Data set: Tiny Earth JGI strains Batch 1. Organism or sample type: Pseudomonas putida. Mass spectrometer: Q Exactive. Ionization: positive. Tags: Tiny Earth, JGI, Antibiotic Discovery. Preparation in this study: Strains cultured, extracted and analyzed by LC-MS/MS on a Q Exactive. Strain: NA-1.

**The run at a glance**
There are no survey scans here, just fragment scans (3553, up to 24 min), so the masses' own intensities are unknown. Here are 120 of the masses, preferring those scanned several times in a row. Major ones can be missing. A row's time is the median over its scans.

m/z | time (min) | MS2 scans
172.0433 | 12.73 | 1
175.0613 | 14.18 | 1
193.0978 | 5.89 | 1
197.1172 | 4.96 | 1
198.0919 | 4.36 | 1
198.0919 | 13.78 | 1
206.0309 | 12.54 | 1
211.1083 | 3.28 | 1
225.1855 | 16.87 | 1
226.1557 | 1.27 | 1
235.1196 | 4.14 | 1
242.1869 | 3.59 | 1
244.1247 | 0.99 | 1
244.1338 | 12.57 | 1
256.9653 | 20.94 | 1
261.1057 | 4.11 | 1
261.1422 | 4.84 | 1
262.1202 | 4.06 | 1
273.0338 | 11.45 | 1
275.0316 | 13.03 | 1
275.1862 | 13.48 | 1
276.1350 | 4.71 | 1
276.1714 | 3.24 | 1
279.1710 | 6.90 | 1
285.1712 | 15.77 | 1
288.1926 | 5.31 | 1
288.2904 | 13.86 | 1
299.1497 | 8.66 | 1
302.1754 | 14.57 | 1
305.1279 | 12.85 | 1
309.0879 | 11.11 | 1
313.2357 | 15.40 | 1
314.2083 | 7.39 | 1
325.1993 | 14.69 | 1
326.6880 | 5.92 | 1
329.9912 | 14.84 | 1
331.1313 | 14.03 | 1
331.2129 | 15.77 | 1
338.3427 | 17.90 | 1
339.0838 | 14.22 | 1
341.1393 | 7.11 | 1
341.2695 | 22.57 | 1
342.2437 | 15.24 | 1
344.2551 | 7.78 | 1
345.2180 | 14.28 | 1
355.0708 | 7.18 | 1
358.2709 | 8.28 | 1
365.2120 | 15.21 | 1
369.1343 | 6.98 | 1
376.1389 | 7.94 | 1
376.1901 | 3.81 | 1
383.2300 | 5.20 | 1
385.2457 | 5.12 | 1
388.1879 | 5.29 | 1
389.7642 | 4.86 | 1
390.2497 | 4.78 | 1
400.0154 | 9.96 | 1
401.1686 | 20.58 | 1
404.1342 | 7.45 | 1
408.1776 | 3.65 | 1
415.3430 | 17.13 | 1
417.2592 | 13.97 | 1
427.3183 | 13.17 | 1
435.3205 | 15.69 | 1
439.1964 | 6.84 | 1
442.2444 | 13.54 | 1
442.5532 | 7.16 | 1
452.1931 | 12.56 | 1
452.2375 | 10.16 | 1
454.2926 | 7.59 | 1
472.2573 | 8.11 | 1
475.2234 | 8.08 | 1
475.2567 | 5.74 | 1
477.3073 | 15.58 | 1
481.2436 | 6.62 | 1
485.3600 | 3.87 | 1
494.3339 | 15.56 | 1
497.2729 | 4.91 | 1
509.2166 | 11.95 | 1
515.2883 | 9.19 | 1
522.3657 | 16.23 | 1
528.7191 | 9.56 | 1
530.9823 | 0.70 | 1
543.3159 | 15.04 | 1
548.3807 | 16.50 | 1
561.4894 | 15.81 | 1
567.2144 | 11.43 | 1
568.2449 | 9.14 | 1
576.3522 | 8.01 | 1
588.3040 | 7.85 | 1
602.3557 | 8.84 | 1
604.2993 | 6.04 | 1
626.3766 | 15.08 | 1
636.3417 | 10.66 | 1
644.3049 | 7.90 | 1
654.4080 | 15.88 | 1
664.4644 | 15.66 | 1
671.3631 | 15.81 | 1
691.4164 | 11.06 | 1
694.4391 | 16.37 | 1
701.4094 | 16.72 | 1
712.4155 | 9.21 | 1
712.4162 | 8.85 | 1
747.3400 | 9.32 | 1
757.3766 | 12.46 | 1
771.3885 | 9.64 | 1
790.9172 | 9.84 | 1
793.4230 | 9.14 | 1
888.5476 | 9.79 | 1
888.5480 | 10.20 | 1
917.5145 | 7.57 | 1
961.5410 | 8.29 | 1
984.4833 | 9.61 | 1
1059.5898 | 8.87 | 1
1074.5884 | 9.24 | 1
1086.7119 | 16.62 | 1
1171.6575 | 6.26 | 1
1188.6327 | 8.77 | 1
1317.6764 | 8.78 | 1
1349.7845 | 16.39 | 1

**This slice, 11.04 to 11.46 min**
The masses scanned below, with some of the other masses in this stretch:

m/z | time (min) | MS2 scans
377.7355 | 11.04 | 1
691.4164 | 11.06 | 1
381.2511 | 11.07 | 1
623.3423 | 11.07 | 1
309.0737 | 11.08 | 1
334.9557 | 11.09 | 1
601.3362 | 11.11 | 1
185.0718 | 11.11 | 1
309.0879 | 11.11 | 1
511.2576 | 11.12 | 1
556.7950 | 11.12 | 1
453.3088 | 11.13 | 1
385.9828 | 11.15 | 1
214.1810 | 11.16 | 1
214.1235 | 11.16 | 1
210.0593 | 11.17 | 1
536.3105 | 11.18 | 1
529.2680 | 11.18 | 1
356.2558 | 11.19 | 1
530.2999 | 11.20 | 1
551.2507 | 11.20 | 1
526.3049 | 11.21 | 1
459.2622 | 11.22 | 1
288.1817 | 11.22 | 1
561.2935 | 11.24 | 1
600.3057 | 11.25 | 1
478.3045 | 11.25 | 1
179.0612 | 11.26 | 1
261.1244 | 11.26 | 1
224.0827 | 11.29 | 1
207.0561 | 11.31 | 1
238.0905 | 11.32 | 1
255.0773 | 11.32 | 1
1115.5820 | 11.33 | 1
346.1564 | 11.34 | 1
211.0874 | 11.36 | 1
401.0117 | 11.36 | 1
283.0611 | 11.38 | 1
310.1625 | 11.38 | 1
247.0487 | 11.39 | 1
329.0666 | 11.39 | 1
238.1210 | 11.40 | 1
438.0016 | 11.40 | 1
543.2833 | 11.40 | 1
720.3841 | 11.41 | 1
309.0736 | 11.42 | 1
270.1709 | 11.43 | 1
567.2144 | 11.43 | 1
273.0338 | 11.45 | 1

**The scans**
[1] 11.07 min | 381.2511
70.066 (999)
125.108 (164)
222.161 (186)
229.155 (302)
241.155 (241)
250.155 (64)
Tentative composition C19H33N4O4+. Estimated probability 0.51.
Peak assignments:
- 250.155: C13H20N3O2+
- 241.155: C12H21N2O3+
- 229.155: C11H21N2O3+
- 222.161: C12H20N3O+
- 125.108: C7H13N2+
- 70.066: C4H8N+

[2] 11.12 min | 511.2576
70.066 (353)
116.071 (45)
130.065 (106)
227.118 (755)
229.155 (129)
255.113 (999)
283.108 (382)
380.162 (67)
Likely formula C27H34N4O6 ([M+H]+, ion C27H35N4O6+). Estimated probability 0.96.
Peak assignments:
- 380.162: C21H22N3O4+
- 283.108: C16H15N2O3+
- 255.113: C15H15N2O2+
- 229.155: C11H21N2O3+
- 227.118: C14H15N2O+
- 130.065: C9H8N+
- 116.071: C5H10NO2+
- 70.066: C4H8N+

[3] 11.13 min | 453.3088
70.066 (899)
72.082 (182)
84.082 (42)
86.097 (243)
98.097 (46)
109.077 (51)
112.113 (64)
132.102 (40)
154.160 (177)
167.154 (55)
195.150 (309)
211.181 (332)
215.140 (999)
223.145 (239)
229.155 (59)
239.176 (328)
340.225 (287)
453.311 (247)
Likely formula C23H40N4O5 ([M+H]+, ion C23H41N4O5+). Estimated probability 0.93.
Peak assignments:
- 453.311: C23H41N4O5+ precursor
- 340.225: C17H30N3O4+
- 239.176: C13H23N2O2+
- 229.155: C11H21N2O3+
- 223.145: C12H19N2O2+
- 215.140: C10H19N2O3+
- 211.181: C12H23N2O+
- 195.150: C11H19N2O+
- 167.154: C10H19N2+
- 154.160: C10H20N+
- 132.102: C6H14NO2+
- 112.113: C7H14N+
- 109.077: C6H9N2+
- 98.097: C6H12N+
- 86.097: C5H12N+
- 84.082: C5H10N+
- 72.082: C4H10N+
- 70.066: C4H8N+

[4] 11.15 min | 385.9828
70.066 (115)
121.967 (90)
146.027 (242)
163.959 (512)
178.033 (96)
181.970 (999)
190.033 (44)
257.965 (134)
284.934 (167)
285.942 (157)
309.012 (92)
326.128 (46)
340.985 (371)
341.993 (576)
Reads as inorganic or metal-containing ion. Estimated probability 0.80.

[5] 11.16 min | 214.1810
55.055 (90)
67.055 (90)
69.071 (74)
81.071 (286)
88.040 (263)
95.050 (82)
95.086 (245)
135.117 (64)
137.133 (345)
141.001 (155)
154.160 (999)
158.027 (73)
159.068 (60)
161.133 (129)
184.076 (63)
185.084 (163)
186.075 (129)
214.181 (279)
Ion formula C12H24NO2+; adduct and structure open. Estimated probability 1.00.
Peak assignments:
- 214.181: C12H24NO2+ precursor
- 161.133: C12H17+
- 154.160: C10H20N+
- 137.133: C10H17+
- 135.117: C10H15+
- 95.086: C7H11+
- 95.050: C6H7O+
- 88.040: C3H6NO2+
- 81.071: C6H9+
- 69.071: C5H9+
- 67.055: C5H7+
- 55.055: C4H7+
Structure candidates for C12H23NO2 [M+H]+, most likely first:
- 3-aminododec-6-enoic acid, CCCCCC=CCCC(N)CC(=O)O: 32%
- not listed: 68%

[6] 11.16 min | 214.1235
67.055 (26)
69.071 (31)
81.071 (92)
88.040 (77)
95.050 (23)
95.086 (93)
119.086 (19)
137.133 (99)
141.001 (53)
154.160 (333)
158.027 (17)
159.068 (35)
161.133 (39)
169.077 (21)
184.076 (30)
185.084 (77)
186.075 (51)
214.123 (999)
Likely formula C14H15NO ([M+H]+, ion C14H16NO+).

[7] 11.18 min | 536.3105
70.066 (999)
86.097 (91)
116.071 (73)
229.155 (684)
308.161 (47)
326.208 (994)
Likely formula C26H41N5O7 ([M+H]+, ion C26H42N5O7+). Estimated probability 1.00. Class: Polypeptides.
Peak assignments:
- 326.208: C16H28N3O4+
- 308.161: C15H22N3O4+
- 229.155: C11H21N2O3+
- 116.071: C5H10NO2+
- 86.097: C5H12N+
- 70.066: C4H8N+
Structure candidates for C26H41N5O7 [M+H]+, most likely first:
- CC(C)CC(NC(=O)C1CCCN1C(=O)C1CCCN1C(=O)C(NC(=O)C1CCC(=O)N1)C(C)C)C(=O)O (in silico): 8%
- CCC(C)C(NC(=O)C1CCCN1C(=O)C1CCCN1C(=O)C(NC(=O)C1CCC(=O)N1)C(C)C)C(=O)O (in silico): 5%
- not listed: 87%

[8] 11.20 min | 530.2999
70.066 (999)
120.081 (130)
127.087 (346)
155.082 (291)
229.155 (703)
Likely formula C27H39N5O6 ([M+H]+, ion C27H40N5O6+). Estimated probability 0.98. Class: Polypeptides.
Peak assignments:
- 229.155: C11H21N2O3+
- 155.082: C7H11N2O2+
- 127.087: C6H11N2O+
- 120.081: C8H10N+
- 70.066: C4H8N+
Structure candidates for C27H39N5O6 [M+H]+, most likely first:
- CCC(C)C(NC(=O)C1CCCN1C(=O)C(Cc1ccccc1)NC(=O)C1CCCN1C(=O)CN)C(=O)O: 49%
- CC(C)CC(NC(=O)C1CCCN1C(=O)C(Cc1ccccc1)NC(=O)C1CCCN1C(=O)CN)C(=O)O: 21%
- not listed: 30%

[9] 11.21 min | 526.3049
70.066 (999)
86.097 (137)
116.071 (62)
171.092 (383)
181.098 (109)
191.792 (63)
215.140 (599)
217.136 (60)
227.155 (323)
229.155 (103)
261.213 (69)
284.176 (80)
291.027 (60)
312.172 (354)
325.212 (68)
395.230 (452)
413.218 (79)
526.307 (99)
Low-mass fragments fit 171.092 C11H11N2+, 116.071 C5H10NO2+, 86.097 C5H12N+.

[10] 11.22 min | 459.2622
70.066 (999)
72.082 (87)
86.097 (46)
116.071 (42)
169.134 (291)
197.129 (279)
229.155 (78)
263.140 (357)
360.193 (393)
Likely formula C24H34N4O5 ([M+H]+, ion C24H35N4O5+). Estimated probability 0.97. Class: Polypeptides.
Peak assignments:
- 360.193: C19H26N3O4+
- 263.140: C14H19N2O3+
- 229.155: C11H21N2O3+
- 197.129: C10H17N2O2+
- 169.134: C9H17N2O+
- 116.071: C5H10NO2+
- 86.097: C5H12N+
- 72.082: C4H10N+
- 70.066: C4H8N+
Structure candidates for C24H34N4O5 [M+H]+, most likely first:
- CC(C)C(N)C(=O)N1CCCC1C(=O)N1CCCC1C(=O)NC(Cc1ccccc1)C(=O)O (in silico): 22%
- not listed: 78%

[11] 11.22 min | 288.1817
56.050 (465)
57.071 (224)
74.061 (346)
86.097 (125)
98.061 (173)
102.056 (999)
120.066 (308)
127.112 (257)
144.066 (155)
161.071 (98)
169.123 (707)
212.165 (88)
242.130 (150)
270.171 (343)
Likely formula C14H25NO5 ([M+H]+, ion C14H26NO5+). Estimated probability 0.98. Class: Carboxylic acids and derivatives.
Peak assignments:
- 270.171: C14H24NO4+
- 212.165: C12H22NO2+
- 169.123: C10H17O2+
- 144.066: C6H10NO3+
- 127.112: C8H15O+
- 120.066: C4H10NO3+
- 102.056: C4H8NO2+
- 98.061: C5H8NO+
- 86.097: C5H12N+
- 74.061: C3H8NO+
- 57.071: C4H9+
- 56.050: C3H6N+
Structure candidates for C14H25NO5 [M+H]+, most likely first:
- 4-hydroxy-2-(3-oxodecanoylamino)butanoic acid, CCCCCCCC(=O)CC(=O)NC(CCO)C(=O)O (in silico): 10%
- not listed: 90%

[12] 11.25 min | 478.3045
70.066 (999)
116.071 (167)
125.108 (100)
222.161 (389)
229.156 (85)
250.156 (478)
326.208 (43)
Likely formula C24H39N5O5 ([M+H]+, ion C24H40N5O5+). Estimated probability 0.90. Class: Polypeptides.
Peak assignments:
- 250.156: C13H20N3O2+
- 229.156: C11H21N2O3+
- 222.161: C12H20N3O+
- 125.108: C7H13N2+
- 116.071: C5H10NO2+
- 70.066: C4H8N+

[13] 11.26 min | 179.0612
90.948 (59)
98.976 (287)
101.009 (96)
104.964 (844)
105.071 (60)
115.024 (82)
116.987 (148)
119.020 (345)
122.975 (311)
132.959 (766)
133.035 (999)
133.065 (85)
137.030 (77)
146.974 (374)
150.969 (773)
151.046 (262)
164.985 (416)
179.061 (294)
Tentative composition C12H7N2+. May be an in-source fragment. Some main peaks are unassigned, so the spectrum may be mixed.

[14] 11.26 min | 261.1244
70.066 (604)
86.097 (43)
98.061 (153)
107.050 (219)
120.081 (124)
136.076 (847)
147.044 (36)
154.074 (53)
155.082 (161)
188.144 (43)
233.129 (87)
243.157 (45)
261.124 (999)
Neutral formula C14H16N2O3 ([M+H]+); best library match cyclo(tyrosyl-prolyl), SMILES O=C1C(Cc2ccc(O)cc2)N=C(O)C2CCCN12. Compound class: Carboxylic acids and derivatives.
Peak assignments:
- 261.124: C14H17N2O3+ precursor
- 233.129: C13H17N2O2+
- 155.082: C7H11N2O2+ (piece *C1N=C(O)C2CCCN2C1=O)
- 147.044: C9H7O2+
- 136.076: C8H10NO+ tyrosine immonium
- 107.050: C7H7O+ hydroxybenzyl
- 98.061: C5H8NO+
- 70.066: C4H8N+ pyrrolinium (proline/pyrrolidine immonium)

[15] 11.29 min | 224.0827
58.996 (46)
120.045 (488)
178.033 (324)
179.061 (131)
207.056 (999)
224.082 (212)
[M+H]+ of C13H9N3O; probably phenazine-1-carboxamide, NC(=O)c1cccc2nc3ccccc3nc12 or a near isomer. Estimated probability 0.71. Class: Diazanaphthalenes.
Peak assignments:
- 224.082: C13H10N3O+ precursor
- 207.056: C13H7N2O+
- 179.061: C12H7N2+
- 120.045: C7H6NO+
Structure candidates for C13H9N3O [M+H]+, most likely first:
- phenazine-1-carboxamide, NC(=O)c1cccc2nc3ccccc3nc12: 30%
- not listed: 70%

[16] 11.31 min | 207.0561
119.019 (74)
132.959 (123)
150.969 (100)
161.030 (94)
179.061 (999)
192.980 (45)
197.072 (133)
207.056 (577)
[M+H-H2O]+ of C13H8N2O2, probably phenazine-1-carboxylic acid, O=C(O)c1cccc2nc3ccccc3nc12. This scan alone may not settle the call. Estimated probability 0.82.
Peak assignments:
- 207.056: C13H7N2O+ precursor
- 179.061: C12H7N2+
Structure candidates for C13H8N2O2 [M+H-H2O]+, most likely first:
- phenazine-1-carboxylic acid, O=C(O)c1cccc2nc3ccccc3nc12: 82%
- not listed: 18%

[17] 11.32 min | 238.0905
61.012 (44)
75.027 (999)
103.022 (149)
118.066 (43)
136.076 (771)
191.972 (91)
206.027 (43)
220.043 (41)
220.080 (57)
Likely formula C12H15NO2S ([M+H]+, ion C12H16NO2S+). Estimated probability 0.81.
Peak assignments:
- 220.080: C12H14NOS+
- 136.076: C8H10NO+
- 118.066: C8H8N+
- 103.022: C4H7OS+
- 75.027: C3H7S+
- 61.012: C2H5S+

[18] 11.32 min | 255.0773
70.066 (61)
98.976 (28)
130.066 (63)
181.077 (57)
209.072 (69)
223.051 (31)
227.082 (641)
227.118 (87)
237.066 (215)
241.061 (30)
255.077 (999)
Likely formula C14H10N2O3 ([M+H]+, ion C14H11N2O3+). Estimated probability 0.95.
Peak assignments:
- 255.077: C14H11N2O3+ precursor
- 241.061: C13H9N2O3+
- 237.066: C14H9N2O2+
- 227.082: C13H11N2O2+
- 223.051: C13H7N2O2+
- 209.072: C13H9N2O+
- 181.077: C12H9N2+
- 130.066: C9H8N+
Structure candidates for C14H10N2O3 [M+H]+, most likely first:
- 9H-Pyrido(3,4-b)indole-3-carboxylic acid, 1-acetyl-, CC(=O)c1nc(C(=O)O)cc2c1[nH]c1ccccc12: 18%
- not listed: 82%

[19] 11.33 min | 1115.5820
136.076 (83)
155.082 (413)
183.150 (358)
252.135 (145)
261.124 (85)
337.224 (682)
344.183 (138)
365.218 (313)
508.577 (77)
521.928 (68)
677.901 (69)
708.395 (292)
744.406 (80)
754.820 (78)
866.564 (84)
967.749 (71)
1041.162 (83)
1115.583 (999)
Low-mass fragments fit 155.082 C7H11N2O2+, 136.076 C8H10NO+.

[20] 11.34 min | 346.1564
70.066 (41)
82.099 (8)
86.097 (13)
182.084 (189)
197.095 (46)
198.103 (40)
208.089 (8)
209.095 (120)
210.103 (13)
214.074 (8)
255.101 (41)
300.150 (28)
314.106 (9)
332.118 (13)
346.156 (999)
Likely formula C21H19N3O2 ([M+H]+, ion C21H20N3O2+). Estimated probability 0.70.
Peak assignments:
- 346.156: C21H20N3O2+ precursor
- 300.150: C20H18N3+
- 255.101: C14H13N3O2+•
- 210.103: C13H12N3+
- 209.095: C13H11N3+•
- 198.103: C12H12N3+
- 197.095: C12H11N3+•
- 182.084: C12H10N2+•
- 86.097: C5H12N+
- 70.066: C4H8N+

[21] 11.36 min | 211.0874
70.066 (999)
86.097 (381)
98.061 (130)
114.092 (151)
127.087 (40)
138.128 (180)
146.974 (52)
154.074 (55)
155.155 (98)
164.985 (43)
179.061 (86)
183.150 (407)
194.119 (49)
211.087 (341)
Tentative composition C13H11N2O+. The call may need more than this one scan.

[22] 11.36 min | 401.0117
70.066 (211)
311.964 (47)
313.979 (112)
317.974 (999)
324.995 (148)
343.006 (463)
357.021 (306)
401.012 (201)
Neutral losses: CO2 to 357.021. Tentative formulas, best first: C14H13N2O8S2+ 0.78. The first would be C14H12N2O8S2 as [M+H]+. Under C14H13N2O8S2+: fragment formulas: 357.021 C13H13N2O6S2+, 343.006 C12H11N2O6S2+, 324.995 C12H9N2O5S2+, 317.974 C10H8NO7S2+, 313.979 C11H8NO6S2+, 311.964 C11H6NO6S2+, 70.066 C4H8N+.

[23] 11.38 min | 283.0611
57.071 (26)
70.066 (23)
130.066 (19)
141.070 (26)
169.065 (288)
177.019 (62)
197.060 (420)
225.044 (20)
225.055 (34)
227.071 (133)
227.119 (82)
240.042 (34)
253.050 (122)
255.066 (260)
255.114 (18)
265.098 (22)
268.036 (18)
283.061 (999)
Ion formula C16H11O5+; adduct and structure open. Estimated probability 1.00.
Peak assignments:
- 283.061: C16H11O5+ precursor
- 255.066: C15H11O4+
- 253.050: C15H9O4+
- 227.071: C14H11O3+
- 225.055: C14H9O3+
- 197.060: C13H9O2+
- 177.019: C9H5O4+
- 169.065: C12H9O+

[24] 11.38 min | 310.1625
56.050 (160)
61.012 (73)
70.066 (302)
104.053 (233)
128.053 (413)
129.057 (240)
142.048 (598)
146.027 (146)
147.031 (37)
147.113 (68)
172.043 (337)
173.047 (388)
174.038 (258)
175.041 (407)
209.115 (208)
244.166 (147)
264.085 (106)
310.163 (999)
Low-mass fragments fit 147.113 C6H15N2O2+, 70.066 C4H8N+. Often a marker: 70.066 (proline immonium); isomers are possible.

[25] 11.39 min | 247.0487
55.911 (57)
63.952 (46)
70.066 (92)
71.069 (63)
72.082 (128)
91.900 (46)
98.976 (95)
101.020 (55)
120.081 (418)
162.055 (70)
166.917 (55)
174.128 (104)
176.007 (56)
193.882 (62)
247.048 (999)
Ion formula C13H8N2NaO2+; adduct and structure open. Another ion of the same compound would help confirm this.

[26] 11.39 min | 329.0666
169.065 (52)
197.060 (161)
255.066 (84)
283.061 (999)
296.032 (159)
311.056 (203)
Likely formula C17H12O7 ([M+H]+, ion C17H13O7+). Estimated probability 0.96.
Peak assignments:
- 311.056: C17H11O6+
- 283.061: C16H11O5+
- 255.066: C15H11O4+
- 197.060: C13H9O2+
- 169.065: C12H9O+

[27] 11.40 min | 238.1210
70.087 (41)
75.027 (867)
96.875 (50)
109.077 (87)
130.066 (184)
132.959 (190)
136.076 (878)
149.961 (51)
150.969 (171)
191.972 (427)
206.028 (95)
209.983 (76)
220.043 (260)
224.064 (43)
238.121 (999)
Low-mass fragments fit 136.076 C8H10NO+, 130.066 C9H8N+, 109.077 C6H9N2+. Often a marker: 136.076 (tyrosine immonium), 130.066 (indole methylene); isomers are possible.

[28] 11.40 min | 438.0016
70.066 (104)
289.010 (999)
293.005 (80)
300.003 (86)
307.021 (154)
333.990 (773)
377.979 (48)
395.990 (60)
No annotation.

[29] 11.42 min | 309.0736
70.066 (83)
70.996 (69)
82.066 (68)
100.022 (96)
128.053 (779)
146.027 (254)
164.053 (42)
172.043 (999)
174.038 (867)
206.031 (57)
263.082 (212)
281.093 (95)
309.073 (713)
Tentative formulas, best first: C14H17N2O2S2+ 0.75. The first would be C14H16N2O2S2 as [M+H]+. Under C14H17N2O2S2+: peaks explained: 206.031 C7H12NO2S2+, 174.038 C10H8NS+, 172.043 C7H10NO2S+, 164.053 C9H10NS+, 146.027 C5H8NO2S+, 128.053 C6H10NS+, 100.022 C4H6NS+, 82.066 C5H8N+, 70.996 C3H3S+, 70.066 C4H8N+.

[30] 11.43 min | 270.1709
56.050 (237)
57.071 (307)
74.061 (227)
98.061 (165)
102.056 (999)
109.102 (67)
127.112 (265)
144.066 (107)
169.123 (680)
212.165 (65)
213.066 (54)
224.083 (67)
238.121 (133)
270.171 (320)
Likely formula C14H23NO4 ([M+H]+, ion C14H24NO4+). Estimated probability 0.90. Class: Carboxylic acids and derivatives.
Peak assignments:
- 270.171: C14H24NO4+ precursor
- 238.121: C13H18O4+•
- 212.165: C12H22NO2+
- 169.123: C10H17O2+
- 144.066: C6H10NO3+
- 127.112: C8H15O+
- 109.102: C8H13+
- 102.056: C4H8NO2+
- 98.061: C5H8NO+
- 74.061: C3H8NO+
- 57.071: C4H9+
- 56.050: C3H6N+

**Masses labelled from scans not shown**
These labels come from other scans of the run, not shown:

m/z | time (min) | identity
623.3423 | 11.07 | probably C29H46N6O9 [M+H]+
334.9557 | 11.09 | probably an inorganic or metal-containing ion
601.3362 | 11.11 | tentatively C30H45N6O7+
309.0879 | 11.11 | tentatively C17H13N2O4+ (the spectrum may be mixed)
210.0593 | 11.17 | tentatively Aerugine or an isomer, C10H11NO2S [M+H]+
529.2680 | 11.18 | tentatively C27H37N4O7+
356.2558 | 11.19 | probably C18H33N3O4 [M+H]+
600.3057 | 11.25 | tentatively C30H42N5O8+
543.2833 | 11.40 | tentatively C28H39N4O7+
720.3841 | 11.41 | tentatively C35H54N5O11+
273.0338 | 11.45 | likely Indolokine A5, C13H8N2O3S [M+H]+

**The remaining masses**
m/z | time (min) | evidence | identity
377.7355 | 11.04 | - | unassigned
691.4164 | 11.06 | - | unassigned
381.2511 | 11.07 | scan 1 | tentatively C19H33N4O4+
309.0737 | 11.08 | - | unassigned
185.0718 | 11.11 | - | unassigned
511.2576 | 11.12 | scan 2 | probably C27H34N4O6 [M+H]+
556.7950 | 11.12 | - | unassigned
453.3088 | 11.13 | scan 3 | probably C23H40N4O5 [M+H]+
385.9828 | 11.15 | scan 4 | probably an inorganic or metal-containing ion
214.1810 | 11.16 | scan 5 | C12H24NO2+
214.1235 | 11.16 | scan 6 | probably C14H15NO [M+H]+
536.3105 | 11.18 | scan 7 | probably C26H41N5O7 [M+H]+
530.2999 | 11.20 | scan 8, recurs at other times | probably C27H39N5O6 [M+H]+ (perhaps background, or a peak's tail)
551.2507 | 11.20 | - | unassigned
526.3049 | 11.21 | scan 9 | unassigned
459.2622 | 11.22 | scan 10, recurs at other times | probably C24H34N4O5 [M+H]+ (perhaps background, or a peak's tail)
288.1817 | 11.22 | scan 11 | probably C14H25NO5 [M+H]+
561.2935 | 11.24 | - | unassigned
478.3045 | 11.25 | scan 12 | probably C24H39N5O5 [M+H]+
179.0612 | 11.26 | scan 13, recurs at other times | tentatively C12H7N2+ (the spectrum may be mixed) (perhaps background, or a peak's tail)
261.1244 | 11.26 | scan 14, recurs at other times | putatively cyclo(tyrosyl-prolyl), C14H16N2O3 [M+H]+ (perhaps background, or a peak's tail)
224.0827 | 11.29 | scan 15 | likely phenazine-1-carboxamide or an isomer, C13H9N3O [M+H]+
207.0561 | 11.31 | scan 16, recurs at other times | likely phenazine-1-carboxylic acid, C13H8N2O2 [M+H-H2O]+ (perhaps background, or a peak's tail)
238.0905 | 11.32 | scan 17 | probably C12H15NO2S [M+H]+
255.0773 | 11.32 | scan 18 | probably C14H10N2O3 [M+H]+
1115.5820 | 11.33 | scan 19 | unassigned
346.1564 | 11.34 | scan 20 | probably C21H19N3O2 [M+H]+
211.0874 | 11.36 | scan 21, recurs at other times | tentatively C13H11N2O+ (perhaps background, or a peak's tail)
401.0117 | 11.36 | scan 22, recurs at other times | unassigned (perhaps background, or a peak's tail)
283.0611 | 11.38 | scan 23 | C16H11O5+
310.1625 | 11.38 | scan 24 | unassigned
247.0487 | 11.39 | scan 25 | probably C13H8N2NaO2+
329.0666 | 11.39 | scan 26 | probably C17H12O7 [M+H]+
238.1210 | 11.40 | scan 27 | unassigned
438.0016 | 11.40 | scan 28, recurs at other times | unassigned (perhaps background, or a peak's tail)
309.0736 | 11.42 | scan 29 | unassigned
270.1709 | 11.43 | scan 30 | probably C14H23NO4 [M+H]+
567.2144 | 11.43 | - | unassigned